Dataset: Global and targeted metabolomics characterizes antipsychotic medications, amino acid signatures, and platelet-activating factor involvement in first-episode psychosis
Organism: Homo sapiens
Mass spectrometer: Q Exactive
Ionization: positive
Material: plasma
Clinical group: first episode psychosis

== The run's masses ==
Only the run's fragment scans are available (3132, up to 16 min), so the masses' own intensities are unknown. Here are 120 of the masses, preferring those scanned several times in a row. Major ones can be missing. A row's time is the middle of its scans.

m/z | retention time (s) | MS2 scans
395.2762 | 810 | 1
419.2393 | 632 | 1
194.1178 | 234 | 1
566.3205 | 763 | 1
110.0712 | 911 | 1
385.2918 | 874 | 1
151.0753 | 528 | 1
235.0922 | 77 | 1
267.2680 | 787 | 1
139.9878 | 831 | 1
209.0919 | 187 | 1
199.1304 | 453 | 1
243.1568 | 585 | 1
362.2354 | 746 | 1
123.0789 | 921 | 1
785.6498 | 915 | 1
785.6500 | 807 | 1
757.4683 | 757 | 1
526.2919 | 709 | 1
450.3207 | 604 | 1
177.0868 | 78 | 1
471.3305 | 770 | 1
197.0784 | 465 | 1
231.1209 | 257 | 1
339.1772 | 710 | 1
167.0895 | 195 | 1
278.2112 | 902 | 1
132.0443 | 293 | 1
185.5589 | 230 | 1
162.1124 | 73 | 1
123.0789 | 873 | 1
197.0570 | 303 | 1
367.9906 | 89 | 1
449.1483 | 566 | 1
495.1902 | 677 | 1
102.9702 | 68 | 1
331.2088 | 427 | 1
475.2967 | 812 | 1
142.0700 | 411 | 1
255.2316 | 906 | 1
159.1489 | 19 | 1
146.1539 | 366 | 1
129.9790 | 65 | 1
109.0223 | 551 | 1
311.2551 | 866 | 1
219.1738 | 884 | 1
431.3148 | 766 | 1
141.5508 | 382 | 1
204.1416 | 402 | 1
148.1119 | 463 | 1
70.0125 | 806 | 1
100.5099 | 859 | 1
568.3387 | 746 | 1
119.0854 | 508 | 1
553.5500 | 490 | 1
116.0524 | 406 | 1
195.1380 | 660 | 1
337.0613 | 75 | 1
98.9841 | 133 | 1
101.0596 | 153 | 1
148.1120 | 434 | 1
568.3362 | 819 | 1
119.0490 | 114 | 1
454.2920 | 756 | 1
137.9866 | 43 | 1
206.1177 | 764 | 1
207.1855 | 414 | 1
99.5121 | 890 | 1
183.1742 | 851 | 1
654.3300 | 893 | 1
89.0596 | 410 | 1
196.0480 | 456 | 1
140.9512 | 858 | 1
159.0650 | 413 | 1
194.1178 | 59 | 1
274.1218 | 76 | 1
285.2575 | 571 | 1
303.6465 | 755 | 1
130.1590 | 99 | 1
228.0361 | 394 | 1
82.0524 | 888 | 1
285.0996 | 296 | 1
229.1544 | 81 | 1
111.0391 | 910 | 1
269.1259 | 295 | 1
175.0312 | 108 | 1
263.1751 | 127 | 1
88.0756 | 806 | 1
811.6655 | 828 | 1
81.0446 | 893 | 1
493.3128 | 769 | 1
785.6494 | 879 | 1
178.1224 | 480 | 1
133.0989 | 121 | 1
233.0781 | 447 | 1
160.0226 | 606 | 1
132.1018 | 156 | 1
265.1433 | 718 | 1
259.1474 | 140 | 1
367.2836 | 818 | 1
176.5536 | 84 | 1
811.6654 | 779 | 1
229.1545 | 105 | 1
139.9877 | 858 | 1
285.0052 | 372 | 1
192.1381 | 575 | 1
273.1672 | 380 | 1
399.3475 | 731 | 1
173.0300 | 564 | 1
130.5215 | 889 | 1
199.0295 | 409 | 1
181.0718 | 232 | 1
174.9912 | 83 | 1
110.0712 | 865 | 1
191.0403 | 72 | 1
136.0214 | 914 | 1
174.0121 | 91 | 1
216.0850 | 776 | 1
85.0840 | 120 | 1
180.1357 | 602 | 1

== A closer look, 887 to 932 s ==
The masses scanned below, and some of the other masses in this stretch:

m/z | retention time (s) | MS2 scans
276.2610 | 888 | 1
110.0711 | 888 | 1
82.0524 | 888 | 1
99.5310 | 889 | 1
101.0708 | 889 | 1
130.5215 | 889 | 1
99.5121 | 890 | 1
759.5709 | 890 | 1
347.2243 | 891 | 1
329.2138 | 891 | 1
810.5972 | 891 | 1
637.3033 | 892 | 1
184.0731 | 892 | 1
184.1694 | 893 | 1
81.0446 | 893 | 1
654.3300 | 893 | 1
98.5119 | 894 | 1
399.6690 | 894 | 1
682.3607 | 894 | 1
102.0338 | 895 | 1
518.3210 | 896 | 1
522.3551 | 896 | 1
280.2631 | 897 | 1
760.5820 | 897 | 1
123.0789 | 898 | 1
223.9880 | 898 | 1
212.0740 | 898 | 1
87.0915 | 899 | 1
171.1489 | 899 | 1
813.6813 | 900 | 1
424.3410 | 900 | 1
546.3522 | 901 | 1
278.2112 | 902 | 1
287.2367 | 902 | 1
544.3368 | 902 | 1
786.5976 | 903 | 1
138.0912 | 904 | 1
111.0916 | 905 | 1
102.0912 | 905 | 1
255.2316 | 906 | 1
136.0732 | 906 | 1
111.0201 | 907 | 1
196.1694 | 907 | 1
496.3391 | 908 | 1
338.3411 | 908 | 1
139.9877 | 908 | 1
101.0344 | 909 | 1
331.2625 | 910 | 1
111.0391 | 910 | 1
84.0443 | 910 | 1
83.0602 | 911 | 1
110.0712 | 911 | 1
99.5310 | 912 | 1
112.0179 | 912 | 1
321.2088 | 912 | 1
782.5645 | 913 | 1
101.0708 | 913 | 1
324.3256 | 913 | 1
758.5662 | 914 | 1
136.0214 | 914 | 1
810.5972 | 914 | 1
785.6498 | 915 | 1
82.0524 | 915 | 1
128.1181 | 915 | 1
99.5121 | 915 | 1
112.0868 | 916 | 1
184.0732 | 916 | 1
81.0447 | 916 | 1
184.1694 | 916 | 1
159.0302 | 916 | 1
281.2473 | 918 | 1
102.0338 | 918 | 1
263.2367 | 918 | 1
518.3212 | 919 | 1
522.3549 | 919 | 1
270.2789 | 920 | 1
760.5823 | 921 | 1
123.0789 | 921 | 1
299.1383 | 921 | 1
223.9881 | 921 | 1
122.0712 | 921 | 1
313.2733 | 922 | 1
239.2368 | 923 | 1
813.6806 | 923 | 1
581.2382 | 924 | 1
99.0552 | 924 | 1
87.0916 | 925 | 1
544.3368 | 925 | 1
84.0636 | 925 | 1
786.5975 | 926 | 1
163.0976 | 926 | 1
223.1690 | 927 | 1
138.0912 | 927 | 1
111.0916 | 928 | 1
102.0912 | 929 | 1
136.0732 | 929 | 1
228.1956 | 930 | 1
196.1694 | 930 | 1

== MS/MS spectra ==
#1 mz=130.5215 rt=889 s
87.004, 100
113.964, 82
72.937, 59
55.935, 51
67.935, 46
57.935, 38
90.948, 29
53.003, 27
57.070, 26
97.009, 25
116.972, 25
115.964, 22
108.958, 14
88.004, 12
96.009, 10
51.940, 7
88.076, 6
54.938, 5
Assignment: Reads as inorganic or metal-containing ion. (p = 0.80)

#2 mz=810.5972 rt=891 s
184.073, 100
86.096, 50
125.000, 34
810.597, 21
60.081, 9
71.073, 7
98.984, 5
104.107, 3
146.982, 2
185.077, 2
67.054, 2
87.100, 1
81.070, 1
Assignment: Ion C46H85NO8P+, likely [M+H]+ of C46H84NO8P; structure open. (p = 0.94).
Fragment ions:
810.597 C46H85NO8P+ (precursor)
184.073 C5H15NO4P+
125.000 C2H6O4P+
98.984 H4O4P+
86.096 C5H12N+
60.081 C3H10N+

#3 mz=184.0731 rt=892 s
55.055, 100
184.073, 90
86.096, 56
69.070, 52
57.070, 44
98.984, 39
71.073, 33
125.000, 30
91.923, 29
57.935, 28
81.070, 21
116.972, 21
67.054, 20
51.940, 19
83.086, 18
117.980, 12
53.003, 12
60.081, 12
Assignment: The ion is C5H15NO4P+. (p = 0.98).
Fragment ions:
184.073 C5H15NO4P+ (precursor)
125.000 C2H6O4P+ loss of C3H9N
98.984 H4O4P+ loss of C5H11N
86.096 C5H12N+ loss of H3PO4
69.070 C5H9+
67.054 C5H7+
60.081 C3H10N+ loss of C2H5O4P
57.070 C4H9+ loss of CH6NO4P
55.055 C4H7+
53.003 C3HO+
Candidates, with the chance of each:
0.10 Phosphocholine, C[N+](C)(C)CCOP(=O)([O-])O as [M]+
0.04 trimethyl(1-phosphonooxyethyl)azanium, CC(OP(=O)(O)O)[N+](C)(C)C as [M]+
0.86 something else

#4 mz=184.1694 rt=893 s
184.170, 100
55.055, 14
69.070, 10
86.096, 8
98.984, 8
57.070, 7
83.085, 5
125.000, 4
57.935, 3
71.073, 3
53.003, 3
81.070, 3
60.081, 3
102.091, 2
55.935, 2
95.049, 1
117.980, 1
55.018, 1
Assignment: The ion is C11H22NO+. (p = 0.99).
Fragment ions:
184.170 C11H22NO+ (precursor)
102.091 C5H12NO+ loss of C6H10
95.049 C6H7O+
86.096 C5H12N+ loss of C6H10O
83.085 C6H11+ loss of C5H11NO
81.070 C6H9+ loss of C5H13NO
69.070 C5H9+ loss of C6H13NO
60.081 C3H10N+ loss of C8H12O
57.070 C4H9+ loss of C7H13NO
55.055 C4H7+ loss of C7H15NO
55.018 C3H3O+ loss of C8H19N
53.003 C3HO+

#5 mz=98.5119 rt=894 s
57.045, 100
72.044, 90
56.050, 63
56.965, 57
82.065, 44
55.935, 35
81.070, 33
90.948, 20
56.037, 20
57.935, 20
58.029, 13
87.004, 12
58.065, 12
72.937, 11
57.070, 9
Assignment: Not annotated.

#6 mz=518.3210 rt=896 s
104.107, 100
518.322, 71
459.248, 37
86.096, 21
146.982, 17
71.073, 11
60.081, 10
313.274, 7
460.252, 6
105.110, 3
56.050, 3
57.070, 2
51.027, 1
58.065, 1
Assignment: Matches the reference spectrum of LPC 16:0: C24H50NO7P, ion [M+Na]+. Branching and the place of the chain on the backbone are not determined.
Fragment ions:
518.322 C24H50NNaO7P+ (precursor)
459.248 C21H41NaO7P+ loss of C3H9N
313.274 C19H37O3+
146.982 C2H5NaO4P+
104.107 C5H14NO+
86.096 C5H12N+
60.081 C3H10N+
57.070 C4H9+

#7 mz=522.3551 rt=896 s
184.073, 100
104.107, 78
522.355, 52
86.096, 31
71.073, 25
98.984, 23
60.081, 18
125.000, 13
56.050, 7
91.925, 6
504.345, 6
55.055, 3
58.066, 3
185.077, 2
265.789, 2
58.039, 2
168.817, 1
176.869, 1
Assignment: Level 3: LPC 18:1 | C26H52NO7P | [M+H]+. Double-bond position and branching are not determined.
Fragment ions:
522.355 C26H53NO7P+ (precursor)
504.345 C26H51NO6P+ loss of H2O
184.073 C5H15NO4P+
125.000 C2H6O4P+
104.107 C5H14NO+
98.984 H4O4P+
86.096 C5H12N+
60.081 C3H10N+
56.050 C3H6N+

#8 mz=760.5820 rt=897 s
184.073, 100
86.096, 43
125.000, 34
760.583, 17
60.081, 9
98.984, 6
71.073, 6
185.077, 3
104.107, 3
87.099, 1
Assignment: Lipid: PC 34:1 (C42H82NO8P, [M+H]+). Only the total of carbons and double bonds is known.
Fragment ions:
760.583 C42H83NO8P+ (precursor)
184.073 C5H15NO4P+
125.000 C2H6O4P+
98.984 H4O4P+
86.096 C5H12N+
60.081 C3H10N+

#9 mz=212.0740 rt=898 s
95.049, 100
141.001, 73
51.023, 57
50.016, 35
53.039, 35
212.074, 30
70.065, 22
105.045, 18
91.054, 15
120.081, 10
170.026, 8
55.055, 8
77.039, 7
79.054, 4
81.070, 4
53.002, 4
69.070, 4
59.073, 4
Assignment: Ion formula probably C10H14NO2S+. (p = 0.54).
Fragment ions:
212.074 C10H14NO2S+ (precursor)
170.026 C7H8NO2S+ loss of C3H6
141.001 C6H5O2S+ loss of C4H9N
120.081 C8H10N+ loss of C2H4O2S
95.049 C6H7O+ loss of C4H7NOS
91.054 C7H7+ loss of C3H7NO2S
81.070 C6H9+ loss of C4H5NO2S
79.054 C6H7+ loss of C4H7NO2S
77.039 C6H5+ loss of C4H9NO2S
70.065 C4H8N+ loss of C6H6O2S
55.055 C4H7+ loss of C6H7NO2S
53.039 C4H5+ loss of C6H9NO2S
51.023 C4H3+ loss of C6H11NO2S
50.016 C4H2+•
Candidates for C10H13NO2S [M+H]+, with the chance of each:
0.44 1-(benzenesulfonyl)pyrrolidine, O=S(=O)(c1ccccc1)N1CCCC1
0.56 something else

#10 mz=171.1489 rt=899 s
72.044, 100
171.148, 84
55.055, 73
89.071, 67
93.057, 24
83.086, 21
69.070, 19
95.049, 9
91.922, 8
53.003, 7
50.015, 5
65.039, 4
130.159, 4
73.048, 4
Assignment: Ion C9H19N2O+, likely [M+H]+ of C9H18N2O; structure open. (p = 0.90).
Fragment ions:
171.148 C9H19N2O+ (precursor)
93.057 C6H7N+•
89.071 C3H9N2O+ loss of C6H10
83.086 C6H11+ loss of C3H8N2O
72.044 C3H6NO+ loss of C6H13N
69.070 C5H9+ loss of C4H10N2O
65.039 C5H5+
55.055 C4H7+ loss of C5H12N2O
53.003 C3HO+
Candidates for C9H18N2O [M+H]+, with the chance of each:
0.29 3-Cyclohexyl-1,1-dimethylurea, CN(C)C(=O)NC1CCCCC1
0.03 N,N,4,4,6-pentamethyl-5,6-dihydro-1,3-oxazin-2-amine, CC1CC(C)(C)N=C(N(C)C)O1
0.68 something else

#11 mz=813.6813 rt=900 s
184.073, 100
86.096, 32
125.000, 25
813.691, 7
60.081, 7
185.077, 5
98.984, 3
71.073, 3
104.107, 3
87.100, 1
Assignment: Fragments are those of a sphingomyelin. Mass fits SM 42:2;O2, C47H93N2O6P, as [M+H]+. Sum composition; the individual chains are not resolved.
Fragment ions:
813.691 C47H94N2O6P+ (precursor)
184.073 C5H15NO4P+
125.000 C2H6O4P+
86.096 C5H12N+
60.081 C3H10N+

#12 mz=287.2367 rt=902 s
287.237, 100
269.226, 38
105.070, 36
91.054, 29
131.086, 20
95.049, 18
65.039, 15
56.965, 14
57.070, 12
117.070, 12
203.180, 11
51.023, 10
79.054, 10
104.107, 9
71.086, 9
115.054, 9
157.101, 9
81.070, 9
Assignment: Neutral losses: H2O to 269.226. Fragments with one fitting formula: 157.101 C12H13+, 131.086 C10H11+, 117.070 C9H9+, 115.054 C9H7+, 105.070 C8H9+, 95.049 C6H7O+, 91.054 C7H7+, 81.070 C6H9+, 79.054 C6H7+, 71.086 C5H11+, 65.039 C5H5+, 57.070 C4H9+, 51.023 C4H3+. Possible markers: 91.054 (benzyl or tropylium).

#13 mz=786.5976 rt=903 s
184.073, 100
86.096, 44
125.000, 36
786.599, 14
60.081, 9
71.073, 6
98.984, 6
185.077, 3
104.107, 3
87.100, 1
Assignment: Fragments are those of a phosphatidylcholine. Mass fits PC 36:2, C44H84NO8P, as [M+H]+. Only the total of carbons and double bonds is known.
Fragment ions:
786.599 C44H85NO8P+ (precursor)
184.073 C5H15NO4P+
125.000 C2H6O4P+
98.984 H4O4P+
86.096 C5H12N+
60.081 C3H10N+

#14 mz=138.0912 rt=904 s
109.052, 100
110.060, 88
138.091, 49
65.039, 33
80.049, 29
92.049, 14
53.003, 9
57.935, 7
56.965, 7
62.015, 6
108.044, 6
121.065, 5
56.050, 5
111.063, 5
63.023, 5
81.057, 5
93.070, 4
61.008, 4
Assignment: Ion C8H12NO+, likely [M+H]+ of C8H11NO; structure open. (p = 0.98).
Fragment ions:
138.091 C8H12NO+ (precursor)
121.065 C8H9O+ loss of NH3
110.060 C6H8NO+ loss of C2H4
109.052 C6H7NO+•
108.044 C6H6NO+ loss of C2H6
93.070 C7H9+ loss of CH3NO
92.049 C6H6N+ loss of C2H6O
80.049 C5H6N+ loss of C3H6O
65.039 C5H5+ loss of C3H7NO
63.023 C5H3+ loss of C3H9NO
56.050 C3H6N+ loss of C5H6O
53.003 C3HO+ loss of C5H11N
Candidates for C8H11NO [M+H]+, with the chance of each:
0.49 o-phenetidine, CCOc1ccccc1N
0.11 p-phenetidine, CCOc1ccc(N)cc1
0.40 something else

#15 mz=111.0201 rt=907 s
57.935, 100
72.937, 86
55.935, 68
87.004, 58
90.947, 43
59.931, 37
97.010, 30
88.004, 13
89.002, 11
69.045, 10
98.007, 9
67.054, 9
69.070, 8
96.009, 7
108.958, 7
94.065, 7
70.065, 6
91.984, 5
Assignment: Reads as inorganic or metal-containing ion. (p = 0.80)

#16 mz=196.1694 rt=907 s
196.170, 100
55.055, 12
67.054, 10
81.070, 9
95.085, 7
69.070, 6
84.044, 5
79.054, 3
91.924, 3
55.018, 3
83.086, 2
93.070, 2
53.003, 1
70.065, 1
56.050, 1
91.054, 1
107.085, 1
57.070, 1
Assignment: The ion is C12H22NO+. (p = 1.00).
Fragment ions:
196.170 C12H22NO+ (precursor)
107.085 C8H11+ loss of C4H11NO
95.085 C7H11+ loss of C5H11NO
93.070 C7H9+ loss of C5H13NO
91.054 C7H7+
84.044 C4H6NO+ loss of C8H16
83.086 C6H11+ loss of C6H11NO
81.070 C6H9+ loss of C6H13NO
79.054 C6H7+ loss of C6H15NO
70.065 C4H8N+ loss of C8H14O
69.070 C5H9+ loss of C7H13NO
67.054 C5H7+ loss of C7H15NO
57.070 C4H9+ loss of C8H13NO
56.050 C3H6N+ loss of C9H16O
55.055 C4H7+ loss of C8H15NO
55.018 C3H3O+ loss of C9H19N
53.003 C3HO+ loss of C9H21N

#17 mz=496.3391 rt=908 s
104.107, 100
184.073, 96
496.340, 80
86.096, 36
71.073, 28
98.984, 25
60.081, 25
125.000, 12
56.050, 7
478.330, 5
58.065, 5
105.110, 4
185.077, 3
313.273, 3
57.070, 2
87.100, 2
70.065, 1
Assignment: LPC 16:0, C24H50NO7P, [M+H]+; lysophosphatidylcholine by its class-specific fragments. The spectrum gives chain length, not branching or attachment site.
Fragment ions:
496.340 C24H51NO7P+ (precursor)
478.330 C24H49NO6P+ loss of H2O
184.073 C5H15NO4P+
125.000 C2H6O4P+
104.107 C5H14NO+
98.984 H4O4P+
86.096 C5H12N+
60.081 C3H10N+
58.065 C3H8N+
56.050 C3H6N+

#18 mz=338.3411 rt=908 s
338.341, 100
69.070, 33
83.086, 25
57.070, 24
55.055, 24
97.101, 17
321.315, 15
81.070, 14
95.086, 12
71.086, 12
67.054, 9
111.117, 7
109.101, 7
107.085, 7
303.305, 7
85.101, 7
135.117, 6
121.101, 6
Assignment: C22H43NO, seen as [M+H]+: FA 22:1 amide.
Fragment ions:
338.341 C22H44NO+ (precursor)
321.315 C22H41O+ loss of NH3
303.305 C22H39+ loss of H2O + NH3
135.117 C10H15+
121.101 C9H13+
111.117 C8H15+
109.101 C8H13+
107.085 C8H11+
97.101 C7H13+
95.086 C7H11+
85.101 C6H13+
83.086 C6H11+
81.070 C6H9+
71.086 C5H11+
69.070 C5H9+
67.054 C5H7+
57.070 C4H9+
55.055 C4H7+

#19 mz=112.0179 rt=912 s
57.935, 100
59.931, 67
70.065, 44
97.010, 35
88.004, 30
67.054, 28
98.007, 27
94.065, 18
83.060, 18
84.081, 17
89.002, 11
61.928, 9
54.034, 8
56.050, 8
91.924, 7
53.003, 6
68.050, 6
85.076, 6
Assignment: Unassigned.

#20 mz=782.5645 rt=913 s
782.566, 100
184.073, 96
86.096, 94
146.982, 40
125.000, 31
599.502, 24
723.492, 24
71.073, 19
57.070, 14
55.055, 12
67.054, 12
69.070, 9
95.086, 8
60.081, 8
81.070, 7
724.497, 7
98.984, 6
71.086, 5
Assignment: The ion is C42H82NNaO8P+. (p = 0.95).
Fragment ions:
782.566 C42H82NNaO8P+ (precursor)
723.492 C39H73NaO8P+ loss of C3H9N
146.982 C2H5NaO4P+
95.086 C7H11+
86.096 C5H12N+
81.070 C6H9+
71.086 C5H11+
69.070 C5H9+
67.054 C5H7+
60.081 C3H10N+
57.070 C4H9+
55.055 C4H7+

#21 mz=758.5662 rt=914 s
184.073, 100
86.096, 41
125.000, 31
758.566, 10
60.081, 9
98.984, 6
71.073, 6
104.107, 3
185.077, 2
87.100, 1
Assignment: Lipid: PC 34:2 (C42H80NO8P, [M+H]+).
Fragment ions:
758.566 C42H81NO8P+ (precursor)
184.073 C5H15NO4P+
125.000 C2H6O4P+
98.984 H4O4P+
86.096 C5H12N+
60.081 C3H10N+

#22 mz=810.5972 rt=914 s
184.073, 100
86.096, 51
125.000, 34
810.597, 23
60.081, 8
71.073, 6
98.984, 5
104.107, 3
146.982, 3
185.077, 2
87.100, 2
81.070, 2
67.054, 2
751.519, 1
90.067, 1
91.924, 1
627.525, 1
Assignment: Ion C46H85NO8P+, likely [M+H]+ of C46H84NO8P; structure open. (p = 0.94). Class: Glycerophospholipids.
Fragment ions:
810.597 C46H85NO8P+ (precursor)
184.073 C5H15NO4P+
125.000 C2H6O4P+
98.984 H4O4P+
86.096 C5H12N+
60.081 C3H10N+

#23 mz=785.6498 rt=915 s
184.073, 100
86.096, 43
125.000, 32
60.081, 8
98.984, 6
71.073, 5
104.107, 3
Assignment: sphingomyelin; SM 40:2;O2; C45H89N2O6P; [M+H]+.
Fragment ions:
184.073 C5H15NO4P+
125.000 C2H6O4P+
98.984 H4O4P+
86.096 C5H12N+
60.081 C3H10N+

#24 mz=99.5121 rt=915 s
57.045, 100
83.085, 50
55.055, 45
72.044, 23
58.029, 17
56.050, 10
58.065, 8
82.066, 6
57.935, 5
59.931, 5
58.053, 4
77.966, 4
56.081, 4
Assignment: Unassigned.

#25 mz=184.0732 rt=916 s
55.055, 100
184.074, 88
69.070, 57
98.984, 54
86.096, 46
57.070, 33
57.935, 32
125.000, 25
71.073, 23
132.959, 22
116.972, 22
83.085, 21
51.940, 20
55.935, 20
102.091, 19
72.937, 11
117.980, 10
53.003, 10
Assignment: The ion is C5H15NO4P+. (p = 0.98).
Fragment ions:
184.074 C5H15NO4P+ (precursor)
125.000 C2H6O4P+ loss of C3H9N
102.091 C5H12NO+ loss of H3O3P
98.984 H4O4P+ loss of C5H11N
86.096 C5H12N+ loss of H3PO4
69.070 C5H9+
57.070 C4H9+ loss of CH6NO4P
55.055 C4H7+
53.003 C3HO+
Candidates, with the chance of each:
0.10 Phosphocholine, C[N+](C)(C)CCOP(=O)([O-])O as [M]+
0.04 trimethyl(1-phosphonooxyethyl)azanium, CC(OP(=O)(O)O)[N+](C)(C)C as [M]+
0.86 something else

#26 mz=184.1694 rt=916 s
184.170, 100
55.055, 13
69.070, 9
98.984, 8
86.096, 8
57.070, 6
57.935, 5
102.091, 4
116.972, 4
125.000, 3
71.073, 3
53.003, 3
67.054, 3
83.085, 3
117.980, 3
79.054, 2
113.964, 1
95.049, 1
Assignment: The ion is C11H22NO+. (p = 0.99).
Fragment ions:
184.170 C11H22NO+ (precursor)
102.091 C5H12NO+ loss of C6H10
95.049 C6H7O+
86.096 C5H12N+ loss of C6H10O
83.085 C6H11+ loss of C5H11NO
79.054 C6H7+
69.070 C5H9+ loss of C6H13NO
67.054 C5H7+ loss of C6H15NO
57.070 C4H9+ loss of C7H13NO
55.055 C4H7+ loss of C7H15NO
53.003 C3HO+

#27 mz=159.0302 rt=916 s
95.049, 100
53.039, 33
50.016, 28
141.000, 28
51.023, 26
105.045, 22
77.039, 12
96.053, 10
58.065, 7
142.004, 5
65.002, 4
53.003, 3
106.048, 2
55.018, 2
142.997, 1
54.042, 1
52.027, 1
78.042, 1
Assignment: The ion is C6H8NO2S+. What was isolated is the M+1 isotope of that ion. (p = 0.98)

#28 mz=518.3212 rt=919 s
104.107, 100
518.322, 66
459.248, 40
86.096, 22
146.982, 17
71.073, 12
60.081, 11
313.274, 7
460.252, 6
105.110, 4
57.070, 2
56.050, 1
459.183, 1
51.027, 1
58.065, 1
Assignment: [M+Na]+ of LPC 16:0, C24H50NO7P; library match, given at the level the spectrum supports.
Fragment ions:
518.322 C24H50NNaO7P+ (precursor)
459.248 C21H41NaO7P+ loss of C3H9N
313.274 C19H37O3+
146.982 C2H5NaO4P+
104.107 C5H14NO+
86.096 C5H12N+
60.081 C3H10N+
57.070 C4H9+

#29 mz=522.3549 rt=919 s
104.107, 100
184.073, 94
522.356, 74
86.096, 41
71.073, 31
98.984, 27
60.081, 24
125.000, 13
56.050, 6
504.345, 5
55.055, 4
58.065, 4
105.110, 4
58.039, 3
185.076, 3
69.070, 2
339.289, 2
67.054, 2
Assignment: lysophosphatidylcholine; LPC 18:1; C26H52NO7P; [M+H]+. The chain is known only by its carbons and double bonds.
Fragment ions:
522.356 C26H53NO7P+ (precursor)
504.345 C26H51NO6P+ loss of H2O
184.073 C5H15NO4P+
125.000 C2H6O4P+
104.107 C5H14NO+
98.984 H4O4P+
86.096 C5H12N+
60.081 C3H10N+
58.065 C3H8N+
56.050 C3H6N+
55.055 C4H7+

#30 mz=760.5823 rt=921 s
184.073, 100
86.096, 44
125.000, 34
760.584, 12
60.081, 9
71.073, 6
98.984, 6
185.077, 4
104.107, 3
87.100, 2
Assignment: Level 3: PC 34:1 | C42H82NO8P | [M+H]+.
Fragment ions:
760.584 C42H83NO8P+ (precursor)
184.073 C5H15NO4P+
125.000 C2H6O4P+
98.984 H4O4P+
86.096 C5H12N+
60.081 C3H10N+

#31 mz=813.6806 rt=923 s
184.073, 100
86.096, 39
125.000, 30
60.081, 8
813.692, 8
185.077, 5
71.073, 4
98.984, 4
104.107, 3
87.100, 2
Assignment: Lipid: SM 42:2;O2 (C47H93N2O6P, [M+H]+). Only the total of carbons and double bonds is known.
Fragment ions:
813.692 C47H94N2O6P+ (precursor)
184.073 C5H15NO4P+
125.000 C2H6O4P+
86.096 C5H12N+
60.081 C3H10N+

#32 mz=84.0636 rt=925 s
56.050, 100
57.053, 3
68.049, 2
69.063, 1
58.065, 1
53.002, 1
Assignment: Ion C4H7N2+, likely [M+H]+ of C4H6N2; structure open. What was isolated is the M+1 isotope of that ion. (p = 0.92)

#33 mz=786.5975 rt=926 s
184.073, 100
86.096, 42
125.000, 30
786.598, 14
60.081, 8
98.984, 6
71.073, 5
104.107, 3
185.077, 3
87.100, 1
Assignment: Lipid: PC 36:2 (C44H84NO8P, [M+H]+).
Fragment ions:
786.598 C44H85NO8P+ (precursor)
184.073 C5H15NO4P+
125.000 C2H6O4P+
98.984 H4O4P+
86.096 C5H12N+
60.081 C3H10N+

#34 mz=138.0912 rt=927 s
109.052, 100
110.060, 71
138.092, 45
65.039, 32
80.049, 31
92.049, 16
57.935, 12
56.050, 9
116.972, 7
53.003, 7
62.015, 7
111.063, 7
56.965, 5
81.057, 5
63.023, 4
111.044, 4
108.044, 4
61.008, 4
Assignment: Ion C8H12NO+, likely [M+H]+ of C8H11NO; structure open. (p = 0.98).
Fragment ions:
138.092 C8H12NO+ (precursor)
110.060 C6H8NO+ loss of C2H4
109.052 C6H7NO+•
92.049 C6H6N+ loss of C2H6O
80.049 C5H6N+ loss of C3H6O
65.039 C5H5+ loss of C3H7NO
63.023 C5H3+ loss of C3H9NO
56.050 C3H6N+ loss of C5H6O
53.003 C3HO+ loss of C5H11N
Candidates for C8H11NO [M+H]+, with the chance of each:
0.49 o-phenetidine, CCOc1ccccc1N
0.11 p-phenetidine, CCOc1ccc(N)cc1
0.40 something else

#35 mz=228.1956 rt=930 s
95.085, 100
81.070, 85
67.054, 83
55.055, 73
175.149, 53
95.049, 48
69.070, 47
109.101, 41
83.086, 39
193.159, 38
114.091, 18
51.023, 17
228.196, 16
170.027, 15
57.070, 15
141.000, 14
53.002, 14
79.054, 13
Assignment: The ion is C13H26NO2+. (p = 1.00).
Fragment ions:
228.196 C13H26NO2+ (precursor)
193.159 C13H21O+ loss of H2O + NH3
175.149 C13H19+ loss of 2 H2O + NH3
114.091 C6H12NO+ loss of C7H14O
109.101 C8H13+ loss of C5H13NO2
95.085 C7H11+ loss of C6H15NO2
95.049 C6H7O+
83.086 C6H11+ loss of C7H15NO2
81.070 C6H9+ loss of C7H17NO2
79.054 C6H7+
69.070 C5H9+ loss of C8H17NO2
67.054 C5H7+ loss of C8H19NO2
57.070 C4H9+ loss of C9H17NO2
55.055 C4H7+ loss of C9H19NO2
53.002 C3HO+
51.023 C4H3+

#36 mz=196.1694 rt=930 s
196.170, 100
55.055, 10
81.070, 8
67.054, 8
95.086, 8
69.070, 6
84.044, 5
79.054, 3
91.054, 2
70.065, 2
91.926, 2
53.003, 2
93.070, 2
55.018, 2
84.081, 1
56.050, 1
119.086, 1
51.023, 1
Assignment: Ion C12H22NO+, likely [M+H]+ of C12H21NO; structure open. (p = 0.75).
Fragment ions:
196.170 C12H22NO+ (precursor)
119.086 C9H11+
95.086 C7H11+ loss of C5H11NO
93.070 C7H9+ loss of C5H13NO
91.054 C7H7+
84.081 C5H10N+ loss of C7H12O
84.044 C4H6NO+ loss of C8H16
81.070 C6H9+ loss of C6H13NO
79.054 C6H7+ loss of C6H15NO
70.065 C4H8N+ loss of C8H14O
69.070 C5H9+ loss of C7H13NO
67.054 C5H7+ loss of C7H15NO
56.050 C3H6N+ loss of C9H16O
55.055 C4H7+ loss of C8H15NO
55.018 C3H3O+ loss of C9H19N
53.003 C3HO+ loss of C9H21N
51.023 C4H3+ loss of C8H19NO
Candidates for C12H21NO [M+H]+, with the chance of each:
0.16 5-[(E)-oct-1-enyl]pyrrolidin-2-one, CCCCCCC=CC1CCC(=O)N1
0.84 something else

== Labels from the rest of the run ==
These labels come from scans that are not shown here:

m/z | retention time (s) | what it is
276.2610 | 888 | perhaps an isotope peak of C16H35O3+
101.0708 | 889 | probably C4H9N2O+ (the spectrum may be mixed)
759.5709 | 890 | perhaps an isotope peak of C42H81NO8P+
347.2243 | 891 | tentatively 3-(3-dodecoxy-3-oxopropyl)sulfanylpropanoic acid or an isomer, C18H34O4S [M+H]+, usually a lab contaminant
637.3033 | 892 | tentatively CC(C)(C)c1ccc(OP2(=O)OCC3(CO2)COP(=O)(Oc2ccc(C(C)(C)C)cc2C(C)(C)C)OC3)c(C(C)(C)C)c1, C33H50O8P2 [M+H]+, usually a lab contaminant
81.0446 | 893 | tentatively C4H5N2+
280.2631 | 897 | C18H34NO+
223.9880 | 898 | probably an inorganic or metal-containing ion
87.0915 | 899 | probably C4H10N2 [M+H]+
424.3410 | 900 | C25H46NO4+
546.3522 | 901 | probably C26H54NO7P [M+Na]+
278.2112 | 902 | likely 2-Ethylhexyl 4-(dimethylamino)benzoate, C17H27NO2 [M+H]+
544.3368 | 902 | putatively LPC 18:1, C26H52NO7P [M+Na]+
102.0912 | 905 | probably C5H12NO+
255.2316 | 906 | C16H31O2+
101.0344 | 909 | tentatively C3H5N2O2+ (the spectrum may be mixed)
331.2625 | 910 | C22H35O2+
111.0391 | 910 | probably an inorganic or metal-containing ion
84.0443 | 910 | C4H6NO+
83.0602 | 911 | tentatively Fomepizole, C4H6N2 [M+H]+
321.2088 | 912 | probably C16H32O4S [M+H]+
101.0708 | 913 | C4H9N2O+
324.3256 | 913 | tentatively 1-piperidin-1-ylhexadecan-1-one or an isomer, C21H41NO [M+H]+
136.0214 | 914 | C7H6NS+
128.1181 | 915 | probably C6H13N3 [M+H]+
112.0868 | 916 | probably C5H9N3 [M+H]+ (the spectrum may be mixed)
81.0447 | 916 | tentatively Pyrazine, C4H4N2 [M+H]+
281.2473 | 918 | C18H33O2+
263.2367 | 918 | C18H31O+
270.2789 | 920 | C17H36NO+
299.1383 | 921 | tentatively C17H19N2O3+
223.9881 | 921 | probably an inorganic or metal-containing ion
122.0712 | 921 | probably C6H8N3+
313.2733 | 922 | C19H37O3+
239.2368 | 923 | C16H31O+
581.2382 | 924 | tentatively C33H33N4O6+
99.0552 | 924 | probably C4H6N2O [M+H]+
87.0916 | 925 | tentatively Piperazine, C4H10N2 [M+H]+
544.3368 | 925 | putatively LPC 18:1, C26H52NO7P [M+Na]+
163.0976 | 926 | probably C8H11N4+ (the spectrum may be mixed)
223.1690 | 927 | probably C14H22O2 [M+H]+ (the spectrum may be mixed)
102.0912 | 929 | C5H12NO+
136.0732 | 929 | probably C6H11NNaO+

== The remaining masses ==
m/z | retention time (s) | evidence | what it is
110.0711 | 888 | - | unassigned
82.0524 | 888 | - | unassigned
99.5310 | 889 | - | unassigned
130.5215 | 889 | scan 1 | probably an inorganic or metal-containing ion
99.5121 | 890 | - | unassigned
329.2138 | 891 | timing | probably [M+H-H2O]+ of the molecule that gives 347.2243 (C18H34O4S), usually a lab contaminant
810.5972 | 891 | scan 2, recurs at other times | probably C46H84NO8P [M+H]+ (perhaps background, or a peak's tail)
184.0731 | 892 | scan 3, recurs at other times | C5H15NO4P+ (perhaps background, or a peak's tail)
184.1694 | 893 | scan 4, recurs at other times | C11H22NO+ (perhaps background, or a peak's tail)
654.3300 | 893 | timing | probably [M+NH4]+ of the molecule that gives 637.3033 (C33H50O8P2), usually a lab contaminant
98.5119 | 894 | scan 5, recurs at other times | unassigned (perhaps background, or a peak's tail)
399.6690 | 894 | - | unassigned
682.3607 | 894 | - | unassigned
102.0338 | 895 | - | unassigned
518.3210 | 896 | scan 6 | putatively LPC 16:0, C24H50NO7P [M+Na]+
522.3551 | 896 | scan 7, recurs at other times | LPC 18:1, C26H52NO7P [M+H]+ (perhaps background, or a peak's tail)
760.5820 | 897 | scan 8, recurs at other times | PC 34:1, C42H82NO8P [M+H]+ (perhaps background, or a peak's tail)
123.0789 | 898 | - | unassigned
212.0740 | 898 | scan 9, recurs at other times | tentatively C10H14NO2S+ (perhaps background, or a peak's tail)
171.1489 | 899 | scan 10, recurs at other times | probably C9H18N2O [M+H]+ (perhaps background, or a peak's tail)
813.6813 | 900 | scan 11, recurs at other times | SM 42:2;O2, C47H93N2O6P [M+H]+ (perhaps background, or a peak's tail)
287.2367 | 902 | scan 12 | unassigned
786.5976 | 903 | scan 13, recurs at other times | PC 36:2, C44H84NO8P [M+H]+ (perhaps background, or a peak's tail)
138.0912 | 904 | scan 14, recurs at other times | probably C8H11NO [M+H]+ (perhaps background, or a peak's tail)
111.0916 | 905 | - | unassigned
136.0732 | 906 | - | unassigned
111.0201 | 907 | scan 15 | probably an inorganic or metal-containing ion
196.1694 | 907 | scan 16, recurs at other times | C12H22NO+ (perhaps background, or a peak's tail)
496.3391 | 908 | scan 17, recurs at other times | LPC 16:0, C24H50NO7P [M+H]+ (perhaps background, or a peak's tail)
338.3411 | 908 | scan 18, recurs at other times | putatively FA 22:1 amide, C22H43NO [M+H]+, usually a lab contaminant (perhaps background, or a peak's tail)
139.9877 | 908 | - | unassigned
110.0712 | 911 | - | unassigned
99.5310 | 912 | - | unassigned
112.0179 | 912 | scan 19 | unassigned
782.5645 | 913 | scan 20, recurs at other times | C42H82NNaO8P+ (perhaps background, or a peak's tail)
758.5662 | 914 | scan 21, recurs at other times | PC 34:2, C42H80NO8P [M+H]+ (perhaps background, or a peak's tail)
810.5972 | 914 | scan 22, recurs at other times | probably C46H84NO8P [M+H]+ (perhaps background, or a peak's tail)
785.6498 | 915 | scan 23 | SM 40:2;O2, C45H89N2O6P [M+H]+
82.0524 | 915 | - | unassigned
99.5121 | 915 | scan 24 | unassigned
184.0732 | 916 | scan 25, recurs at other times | C5H15NO4P+ (perhaps background, or a peak's tail)
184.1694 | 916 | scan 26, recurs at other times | C11H22NO+ (perhaps background, or a peak's tail)
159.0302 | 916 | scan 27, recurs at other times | perhaps an isotope peak of C6H8NO2S+ (perhaps background, or a peak's tail)
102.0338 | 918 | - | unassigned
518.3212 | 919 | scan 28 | putatively LPC 16:0, C24H50NO7P [M+Na]+
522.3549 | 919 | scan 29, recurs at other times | LPC 18:1, C26H52NO7P [M+H]+ (perhaps background, or a peak's tail)
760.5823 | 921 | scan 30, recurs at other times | PC 34:1, C42H82NO8P [M+H]+ (perhaps background, or a peak's tail)
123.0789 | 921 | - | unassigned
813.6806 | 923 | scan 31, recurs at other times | SM 42:2;O2, C47H93N2O6P [M+H]+ (perhaps background, or a peak's tail)
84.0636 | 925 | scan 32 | perhaps an isotope peak of C4H7N2+
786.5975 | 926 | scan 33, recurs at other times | PC 36:2, C44H84NO8P [M+H]+ (perhaps background, or a peak's tail)
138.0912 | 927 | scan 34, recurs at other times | probably C8H11NO [M+H]+ (perhaps background, or a peak's tail)
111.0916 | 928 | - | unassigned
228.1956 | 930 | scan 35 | C13H26NO2+
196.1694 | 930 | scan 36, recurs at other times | probably C12H21NO [M+H]+ (perhaps background, or a peak's tail)

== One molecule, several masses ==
- At 891 s, 2 masses probably come from one molecule, tentatively 3-(3-dodecoxy-3-oxopropyl)sulfanylpropanoic acid or an isomer (C18H34O4S), usually a lab contaminant: 347.2243 [M+H]+ and 329.2138 [M+H-H2O]+.
- At 892 s, 2 masses probably come from one molecule, tentatively CC(C)(C)c1ccc(OP2(=O)OCC3(CO2)COP(=O)(Oc2ccc(C(C)(C)C)cc2C(C)(C)C)OC3)c(C(C)(C)C)c1 (C33H50O8P2), usually a lab contaminant: 637.3033 [M+H]+ and 654.3300 [M+NH4]+.